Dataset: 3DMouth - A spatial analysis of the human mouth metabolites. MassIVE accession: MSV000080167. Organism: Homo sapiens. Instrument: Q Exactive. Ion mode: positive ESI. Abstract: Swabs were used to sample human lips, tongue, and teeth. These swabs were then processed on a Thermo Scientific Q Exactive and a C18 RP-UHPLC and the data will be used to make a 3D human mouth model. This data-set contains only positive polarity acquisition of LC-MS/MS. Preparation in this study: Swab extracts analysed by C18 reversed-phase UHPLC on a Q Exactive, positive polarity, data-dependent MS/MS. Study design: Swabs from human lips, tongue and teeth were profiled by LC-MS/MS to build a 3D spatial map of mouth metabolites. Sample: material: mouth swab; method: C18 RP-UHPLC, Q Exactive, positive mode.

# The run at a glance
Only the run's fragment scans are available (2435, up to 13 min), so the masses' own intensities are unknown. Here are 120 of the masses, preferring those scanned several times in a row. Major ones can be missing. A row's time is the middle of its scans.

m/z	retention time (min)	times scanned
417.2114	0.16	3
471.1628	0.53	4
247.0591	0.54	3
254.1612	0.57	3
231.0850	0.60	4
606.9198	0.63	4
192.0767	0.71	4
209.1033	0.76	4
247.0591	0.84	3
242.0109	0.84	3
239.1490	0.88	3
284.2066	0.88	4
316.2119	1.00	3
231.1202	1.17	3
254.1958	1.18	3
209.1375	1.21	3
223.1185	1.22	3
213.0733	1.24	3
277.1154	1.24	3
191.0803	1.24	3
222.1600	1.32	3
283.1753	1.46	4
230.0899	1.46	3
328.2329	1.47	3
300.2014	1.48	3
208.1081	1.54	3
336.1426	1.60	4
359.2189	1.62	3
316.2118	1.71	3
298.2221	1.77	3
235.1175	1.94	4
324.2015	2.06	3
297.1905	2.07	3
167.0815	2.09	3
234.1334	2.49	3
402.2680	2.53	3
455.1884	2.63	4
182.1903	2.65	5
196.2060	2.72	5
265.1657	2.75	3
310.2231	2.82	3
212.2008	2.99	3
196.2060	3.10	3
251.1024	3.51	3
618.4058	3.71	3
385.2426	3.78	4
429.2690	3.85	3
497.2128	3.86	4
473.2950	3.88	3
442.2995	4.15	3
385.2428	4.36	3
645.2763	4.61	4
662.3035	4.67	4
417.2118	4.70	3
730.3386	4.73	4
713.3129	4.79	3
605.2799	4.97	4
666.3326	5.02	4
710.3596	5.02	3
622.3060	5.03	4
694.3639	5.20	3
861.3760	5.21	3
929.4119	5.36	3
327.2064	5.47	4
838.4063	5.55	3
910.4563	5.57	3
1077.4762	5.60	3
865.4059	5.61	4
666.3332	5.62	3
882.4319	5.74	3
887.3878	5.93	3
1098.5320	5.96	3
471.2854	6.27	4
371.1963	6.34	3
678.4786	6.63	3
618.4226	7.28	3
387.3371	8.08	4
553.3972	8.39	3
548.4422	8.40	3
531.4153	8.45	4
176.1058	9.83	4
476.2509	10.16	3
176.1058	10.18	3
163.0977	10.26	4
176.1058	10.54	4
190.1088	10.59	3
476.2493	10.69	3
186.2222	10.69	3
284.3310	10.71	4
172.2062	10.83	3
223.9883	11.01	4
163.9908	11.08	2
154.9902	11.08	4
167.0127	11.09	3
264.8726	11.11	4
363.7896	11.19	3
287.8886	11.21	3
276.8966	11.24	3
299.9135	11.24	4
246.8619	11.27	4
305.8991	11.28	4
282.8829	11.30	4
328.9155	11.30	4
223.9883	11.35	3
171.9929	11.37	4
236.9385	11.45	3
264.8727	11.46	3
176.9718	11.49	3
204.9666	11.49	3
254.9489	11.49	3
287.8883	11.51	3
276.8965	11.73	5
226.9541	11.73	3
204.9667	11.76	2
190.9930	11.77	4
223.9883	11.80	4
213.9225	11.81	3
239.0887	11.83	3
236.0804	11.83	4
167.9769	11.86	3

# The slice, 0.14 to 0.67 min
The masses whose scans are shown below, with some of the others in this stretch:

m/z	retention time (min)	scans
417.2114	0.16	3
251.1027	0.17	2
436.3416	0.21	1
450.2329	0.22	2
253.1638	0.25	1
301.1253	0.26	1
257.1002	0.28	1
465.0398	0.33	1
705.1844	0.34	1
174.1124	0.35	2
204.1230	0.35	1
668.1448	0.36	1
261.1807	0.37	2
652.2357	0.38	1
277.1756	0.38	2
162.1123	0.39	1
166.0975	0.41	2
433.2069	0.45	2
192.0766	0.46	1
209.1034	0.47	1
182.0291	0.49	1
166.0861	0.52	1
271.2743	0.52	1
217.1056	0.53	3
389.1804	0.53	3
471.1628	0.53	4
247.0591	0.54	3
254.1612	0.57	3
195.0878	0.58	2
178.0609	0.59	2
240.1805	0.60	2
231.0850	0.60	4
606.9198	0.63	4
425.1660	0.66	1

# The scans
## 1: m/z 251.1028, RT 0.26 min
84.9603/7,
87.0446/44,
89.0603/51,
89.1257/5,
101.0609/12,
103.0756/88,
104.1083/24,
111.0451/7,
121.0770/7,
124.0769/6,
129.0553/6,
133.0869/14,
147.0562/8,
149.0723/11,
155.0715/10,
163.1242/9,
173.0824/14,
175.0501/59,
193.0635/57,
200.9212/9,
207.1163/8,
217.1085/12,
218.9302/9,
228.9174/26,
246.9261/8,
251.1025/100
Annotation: By mass alone: 104.1083 C5H14NO+, 89.0603 C4H9O2+, 87.0446 C4H7O2+. Commonly read as 104.1083 (choline), 89.0603 (polyethylene glycol unit), though other structures fit.

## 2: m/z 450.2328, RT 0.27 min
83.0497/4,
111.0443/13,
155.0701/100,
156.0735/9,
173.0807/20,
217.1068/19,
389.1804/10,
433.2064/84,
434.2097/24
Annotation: [M+NH4]+ of C20H32O10, probably 1,4,7,14,17,20-hexaoxacyclohexacosane-8,13,21,26-tetrone, O=C1CCCCC(=O)OCCOCCOC(=O)CCCCC(=O)OCCOCCO1. Confidence 0.74. Likely class: Carboxylic acids and derivatives.
Ranked candidates for C20H32O10 [M+NH4]+:
- 1,4,7,14,17,20-hexaoxacyclohexacosane-8,13,21,26-tetrone, O=C1CCCCC(=O)OCCOCCOC(=O)CCCCC(=O)OCCOCCO1: 0.74
- other: 0.26
Fragment ions:
- 433.2064 C20H33O10+ (loss of NH3)
- 389.1804 C18H29O9+ (loss of C2H7NO)
- 217.1068 C10H17O5+
- 111.0443 C6H7O2+
- 83.0497 C5H7O+

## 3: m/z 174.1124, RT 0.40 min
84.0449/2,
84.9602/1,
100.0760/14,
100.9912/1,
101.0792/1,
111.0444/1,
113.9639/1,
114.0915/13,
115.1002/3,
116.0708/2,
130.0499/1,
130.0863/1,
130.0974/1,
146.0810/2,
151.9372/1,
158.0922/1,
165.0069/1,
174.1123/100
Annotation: C8H16NO3+; most likely C8H15NO3 as [M+H]+. No structure assigned. Confidence 0.71.
Ranked candidates for C8H15NO3 [M+H]+:
- CC(=O)CC(C)NC(C)C(=O)O: 0.12
- other: 0.88
Fragment ions:
- 174.1123 C8H16NO3+ precursor
- 146.0810 C6H12NO3+ (loss of C2H4)
- 130.0863 C6H12NO2+ (loss of C2H4O)
- 130.0499 C5H8NO3+ (loss of C3H8)
- 116.0708 C5H10NO2+ (loss of C3H6O)
- 114.0915 C6H12NO+ (loss of C2H4O2)
- 111.0444 C6H7O2+
- 100.0760 C5H10NO+ (loss of C3H6O2)
- 84.0449 C4H6NO+ (loss of C4H10O2)

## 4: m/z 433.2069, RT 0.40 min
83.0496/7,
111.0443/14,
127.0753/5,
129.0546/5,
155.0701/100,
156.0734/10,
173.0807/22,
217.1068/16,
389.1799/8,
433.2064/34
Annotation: Tentatively 1,4,7,14,17,20-hexaoxacyclohexacosane-8,13,21,26-tetrone, O=C1CCCCC(=O)OCCOCCOC(=O)CCCCC(=O)OCCOCCO1 (C20H32O10, [M+H]+). Confidence 0.67. Likely class: Carboxylic acids and derivatives.
Ranked candidates for C20H32O10 [M+H]+:
- 1,4,7,14,17,20-hexaoxacyclohexacosane-8,13,21,26-tetrone, O=C1CCCCC(=O)OCCOCCOC(=O)CCCCC(=O)OCCOCCO1: 0.67
- other: 0.33
Fragment ions:
- 433.2064 C20H33O10+ precursor
- 389.1799 C18H29O9+ (loss of C2H4O)
- 217.1068 C10H17O5+
- 129.0546 C6H9O3+
- 127.0753 C7H11O2+
- 111.0443 C6H7O2+
- 83.0496 C5H7O+

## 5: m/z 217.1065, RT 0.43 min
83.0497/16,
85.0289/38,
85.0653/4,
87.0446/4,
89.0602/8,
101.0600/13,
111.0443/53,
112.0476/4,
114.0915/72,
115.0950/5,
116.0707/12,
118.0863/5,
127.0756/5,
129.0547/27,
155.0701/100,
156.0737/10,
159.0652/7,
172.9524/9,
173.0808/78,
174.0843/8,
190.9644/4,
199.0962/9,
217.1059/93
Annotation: Tentative composition C10H17O5+. Confidence 0.78.
Fragment ions:
- 217.1059 C10H17O5+ precursor
- 199.0962 C10H15O4+ (loss of H2O)
- 159.0652 C7H11O4+ (loss of C3H6O)
- 129.0547 C6H9O3+ (loss of C4H8O2)
- 127.0756 C7H11O2+ (loss of C3H6O3)
- 111.0443 C6H7O2+
- 101.0600 C5H9O2+
- 89.0602 C4H9O2+
- 87.0446 C4H7O2+
- 85.0653 C5H9O+
- 85.0289 C4H5O2+
- 83.0497 C5H7O+

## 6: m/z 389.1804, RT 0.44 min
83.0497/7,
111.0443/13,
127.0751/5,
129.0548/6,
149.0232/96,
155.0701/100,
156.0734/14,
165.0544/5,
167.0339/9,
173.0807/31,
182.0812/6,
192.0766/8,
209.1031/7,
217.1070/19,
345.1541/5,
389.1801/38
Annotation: Tentatively 1,4,7,14,17-pentaoxacyclotricosane-8,13,18,23-tetrone, O=C1CCCCC(=O)OCCOC(=O)CCCCC(=O)OCCOCCO1 (C18H28O9, [M+H]+). Confidence 0.64.
Ranked candidates for C18H28O9 [M+H]+:
- 1,4,7,14,17-pentaoxacyclotricosane-8,13,18,23-tetrone, O=C1CCCCC(=O)OCCOC(=O)CCCCC(=O)OCCOCCO1: 0.64
- other: 0.36
Fragment ions:
- 389.1801 C18H29O9+ precursor
- 345.1541 C16H25O8+ (loss of C2H4O)
- 217.1070 C10H17O5+
- 209.1031 C8H17O6+
- 167.0339 C8H7O4+
- 165.0544 C9H9O3+
- 149.0232 C8H5O3+
- 129.0548 C6H9O3+
- 127.0751 C7H11O2+
- 111.0443 C6H7O2+
- 83.0497 C5H7O+

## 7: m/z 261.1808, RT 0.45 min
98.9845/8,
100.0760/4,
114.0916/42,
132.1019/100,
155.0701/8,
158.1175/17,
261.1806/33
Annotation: Tentative composition C12H25N2O4+. Confidence 0.85.
Fragment ions:
- 261.1806 C12H25N2O4+ precursor
- 158.1175 C8H16NO2+
- 132.1019 C6H14NO2+
- 114.0916 C6H12NO+
- 100.0760 C5H10NO+

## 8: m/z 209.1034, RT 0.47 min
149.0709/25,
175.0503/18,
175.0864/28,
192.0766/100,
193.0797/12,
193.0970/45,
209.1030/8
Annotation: C9H13N4O2+; most likely C9H12N4O2 as [M+H]+. No structure assigned. Confidence 0.72.
Ranked candidates for C9H12N4O2 [M+H]+:
- [3-(carbamoylamino)-4-methylphenyl]urea, Cc1ccc(NC(N)=O)cc1NC(N)=O: 0.41
- [3-(carbamoylamino)-2-methylphenyl]urea, Cc1c(NC(N)=O)cccc1NC(N)=O: 0.03
- other: 0.56
Fragment ions:
- 209.1030 C9H13N4O2+ precursor
- 192.0766 C9H10N3O2+ (loss of NH3)
- 149.0709 C8H9N2O+ (loss of CH4N2O)

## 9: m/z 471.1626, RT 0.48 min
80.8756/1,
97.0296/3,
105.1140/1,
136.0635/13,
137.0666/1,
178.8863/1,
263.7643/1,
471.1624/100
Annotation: Tentatively 1,4,7,14,17,20-hexaoxacyclohexacosane-8,13,21,26-tetrone, O=C1CCCCC(=O)OCCOCCOC(=O)CCCCC(=O)OCCOCCO1 (C20H32O10, [M+K]+). Confidence 0.56. Likely class: Carboxylic acids and derivatives. Another ion of the same compound would help confirm this.
Fragment ions:
- 471.1624 C20H32KO10+ precursor
- 97.0296 C5H5O2+

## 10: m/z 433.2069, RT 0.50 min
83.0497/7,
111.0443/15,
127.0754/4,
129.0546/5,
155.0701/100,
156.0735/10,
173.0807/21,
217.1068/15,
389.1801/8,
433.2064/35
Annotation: Tentatively 1,4,7,14,17,20-hexaoxacyclohexacosane-8,13,21,26-tetrone, O=C1CCCCC(=O)OCCOCCOC(=O)CCCCC(=O)OCCOCCO1 (C20H32O10, [M+H]+). Confidence 0.67. Likely class: Carboxylic acids and derivatives.
Ranked candidates for C20H32O10 [M+H]+:
- 1,4,7,14,17,20-hexaoxacyclohexacosane-8,13,21,26-tetrone, O=C1CCCCC(=O)OCCOCCOC(=O)CCCCC(=O)OCCOCCO1: 0.67
- other: 0.33
Fragment ions:
- 433.2064 C20H33O10+ precursor
- 389.1801 C18H29O9+ (loss of C2H4O)
- 217.1068 C10H17O5+
- 129.0546 C6H9O3+
- 127.0754 C7H11O2+
- 111.0443 C6H7O2+
- 83.0497 C5H7O+

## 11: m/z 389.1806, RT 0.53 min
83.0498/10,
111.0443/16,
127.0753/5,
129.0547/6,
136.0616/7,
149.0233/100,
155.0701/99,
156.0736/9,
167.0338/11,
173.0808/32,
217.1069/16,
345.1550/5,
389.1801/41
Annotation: Tentatively 1,4,7,14,17-pentaoxacyclotricosane-8,13,18,23-tetrone, O=C1CCCCC(=O)OCCOC(=O)CCCCC(=O)OCCOCCO1 (C18H28O9, [M+H]+). Confidence 0.65.
Ranked candidates for C18H28O9 [M+H]+:
- 1,4,7,14,17-pentaoxacyclotricosane-8,13,18,23-tetrone, O=C1CCCCC(=O)OCCOC(=O)CCCCC(=O)OCCOCCO1: 0.65
- other: 0.35
Fragment ions:
- 389.1801 C18H29O9+ precursor
- 345.1550 C16H25O8+ (loss of C2H4O)
- 217.1069 C10H17O5+
- 167.0338 C8H7O4+
- 149.0233 C8H5O3+
- 129.0547 C6H9O3+
- 127.0753 C7H11O2+
- 111.0443 C6H7O2+
- 83.0498 C5H7O+

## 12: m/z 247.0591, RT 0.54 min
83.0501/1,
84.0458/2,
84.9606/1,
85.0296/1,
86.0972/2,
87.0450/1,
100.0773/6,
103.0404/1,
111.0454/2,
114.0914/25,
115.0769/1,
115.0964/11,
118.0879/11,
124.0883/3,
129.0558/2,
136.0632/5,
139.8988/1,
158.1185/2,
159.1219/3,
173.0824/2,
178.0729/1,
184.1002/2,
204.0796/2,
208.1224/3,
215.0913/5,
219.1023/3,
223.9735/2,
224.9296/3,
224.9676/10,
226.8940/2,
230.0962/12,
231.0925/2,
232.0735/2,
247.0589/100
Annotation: Elutes with scan 8, and together they fit one molecule, C9H12N4O2, as [M+H]+ there and [M+K]+ here. Going by this scan only: By mass alone: 118.0879 C5H12NO2+, 87.0450 C4H7O2+, 86.0972 C5H12N+, 85.0296 C4H5O2+, 84.0458 C4H6NO+.

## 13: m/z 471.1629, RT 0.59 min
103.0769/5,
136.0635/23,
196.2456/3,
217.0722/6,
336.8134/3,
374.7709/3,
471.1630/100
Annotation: Tentatively 1,4,7,14,17,20-hexaoxacyclohexacosane-8,13,21,26-tetrone, O=C1CCCCC(=O)OCCOCCOC(=O)CCCCC(=O)OCCOCCO1 (C20H32O10, [M+K]+). Confidence 0.59. Likely class: Carboxylic acids and derivatives. Another ion of the same compound would help confirm this.
Fragment ions:
- 471.1630 C20H32KO10+ precursor
- 217.0722 C9H13O6+
- 103.0769 C5H11O2+

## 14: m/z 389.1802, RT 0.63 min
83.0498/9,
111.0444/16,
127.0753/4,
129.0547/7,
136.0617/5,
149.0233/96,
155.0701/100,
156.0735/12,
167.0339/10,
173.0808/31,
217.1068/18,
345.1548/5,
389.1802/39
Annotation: Tentatively 1,4,7,14,17-pentaoxacyclotricosane-8,13,18,23-tetrone, O=C1CCCCC(=O)OCCOC(=O)CCCCC(=O)OCCOCCO1 (C18H28O9, [M+H]+). Confidence 0.65.
Ranked candidates for C18H28O9 [M+H]+:
- 1,4,7,14,17-pentaoxacyclotricosane-8,13,18,23-tetrone, O=C1CCCCC(=O)OCCOC(=O)CCCCC(=O)OCCOCCO1: 0.65
- other: 0.35
Fragment ions:
- 389.1802 C18H29O9+ precursor
- 345.1548 C16H25O8+ (loss of C2H4O)
- 217.1068 C10H17O5+
- 167.0339 C8H7O4+
- 149.0233 C8H5O3+
- 129.0547 C6H9O3+
- 127.0753 C7H11O2+
- 111.0444 C6H7O2+
- 83.0498 C5H7O+

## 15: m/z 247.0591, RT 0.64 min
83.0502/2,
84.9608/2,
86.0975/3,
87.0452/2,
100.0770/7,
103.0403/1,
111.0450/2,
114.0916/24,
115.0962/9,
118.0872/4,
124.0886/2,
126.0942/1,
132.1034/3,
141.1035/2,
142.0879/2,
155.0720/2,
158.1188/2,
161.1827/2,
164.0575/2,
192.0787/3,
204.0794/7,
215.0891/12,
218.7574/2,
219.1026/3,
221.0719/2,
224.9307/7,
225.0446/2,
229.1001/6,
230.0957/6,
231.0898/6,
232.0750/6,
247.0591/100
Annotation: Comes out with scan 8, and the two masses fit one molecule, C9H12N4O2, as [M+H]+ there and [M+K]+ here. So this ion is probably C9H12KN4O2+.

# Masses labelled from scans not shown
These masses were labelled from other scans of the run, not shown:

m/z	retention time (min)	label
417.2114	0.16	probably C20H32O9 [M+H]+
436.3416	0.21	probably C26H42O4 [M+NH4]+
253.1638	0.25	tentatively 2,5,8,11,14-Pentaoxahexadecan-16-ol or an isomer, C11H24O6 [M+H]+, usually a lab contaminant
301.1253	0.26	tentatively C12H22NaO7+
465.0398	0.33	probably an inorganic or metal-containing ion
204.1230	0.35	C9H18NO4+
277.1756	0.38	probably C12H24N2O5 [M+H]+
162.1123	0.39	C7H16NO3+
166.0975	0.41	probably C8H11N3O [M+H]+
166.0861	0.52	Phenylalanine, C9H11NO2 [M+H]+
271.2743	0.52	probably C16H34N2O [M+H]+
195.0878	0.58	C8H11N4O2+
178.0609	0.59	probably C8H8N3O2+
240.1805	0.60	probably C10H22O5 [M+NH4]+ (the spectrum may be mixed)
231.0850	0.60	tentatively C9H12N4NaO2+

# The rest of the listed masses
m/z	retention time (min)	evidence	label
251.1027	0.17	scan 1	unassigned
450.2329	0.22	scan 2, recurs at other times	likely 1,4,7,14,17,20-hexaoxacyclohexacosane-8,13,21,26-tetrone, C20H32O10 [M+NH4]+, usually a lab contaminant (perhaps background, or a peak's tail)
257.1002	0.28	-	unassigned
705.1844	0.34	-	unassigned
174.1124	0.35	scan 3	probably C8H15NO3 [M+H]+
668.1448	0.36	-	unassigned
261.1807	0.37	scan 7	tentatively C12H25N2O4+
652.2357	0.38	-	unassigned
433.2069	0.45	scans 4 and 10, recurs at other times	tentatively 1,4,7,14,17,20-hexaoxacyclohexacosane-8,13,21,26-tetrone, C20H32O10 [M+H]+, usually a lab contaminant (perhaps background, or a peak's tail)
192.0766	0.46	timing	probably [M+H-NH3]+ of the molecule that gives 209.1034 (C9H12N4O2)
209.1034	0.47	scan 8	probably C9H12N4O2 [M+H]+
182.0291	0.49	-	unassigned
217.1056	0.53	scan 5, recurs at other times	tentatively C10H17O5+ (perhaps background, or a peak's tail)
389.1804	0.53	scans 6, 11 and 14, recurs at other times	tentatively 1,4,7,14,17-pentaoxacyclotricosane-8,13,18,23-tetrone, C18H28O9 [M+H]+, usually a lab contaminant (perhaps background, or a peak's tail)
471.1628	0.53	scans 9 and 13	tentatively 1,4,7,14,17,20-hexaoxacyclohexacosane-8,13,21,26-tetrone, C20H32O10 [M+K]+, usually a lab contaminant
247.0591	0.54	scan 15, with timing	probably [M+K]+ of the molecule that gives 209.1034 (C9H12N4O2)
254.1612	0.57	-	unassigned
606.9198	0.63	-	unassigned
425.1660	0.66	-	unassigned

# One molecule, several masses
- At 0.47 min, 3 masses probably come from one molecule, C9H12N4O2: 209.1034 [M+H]+, 247.0591 [M+K]+ and 192.0766 [M+H-NH3]+.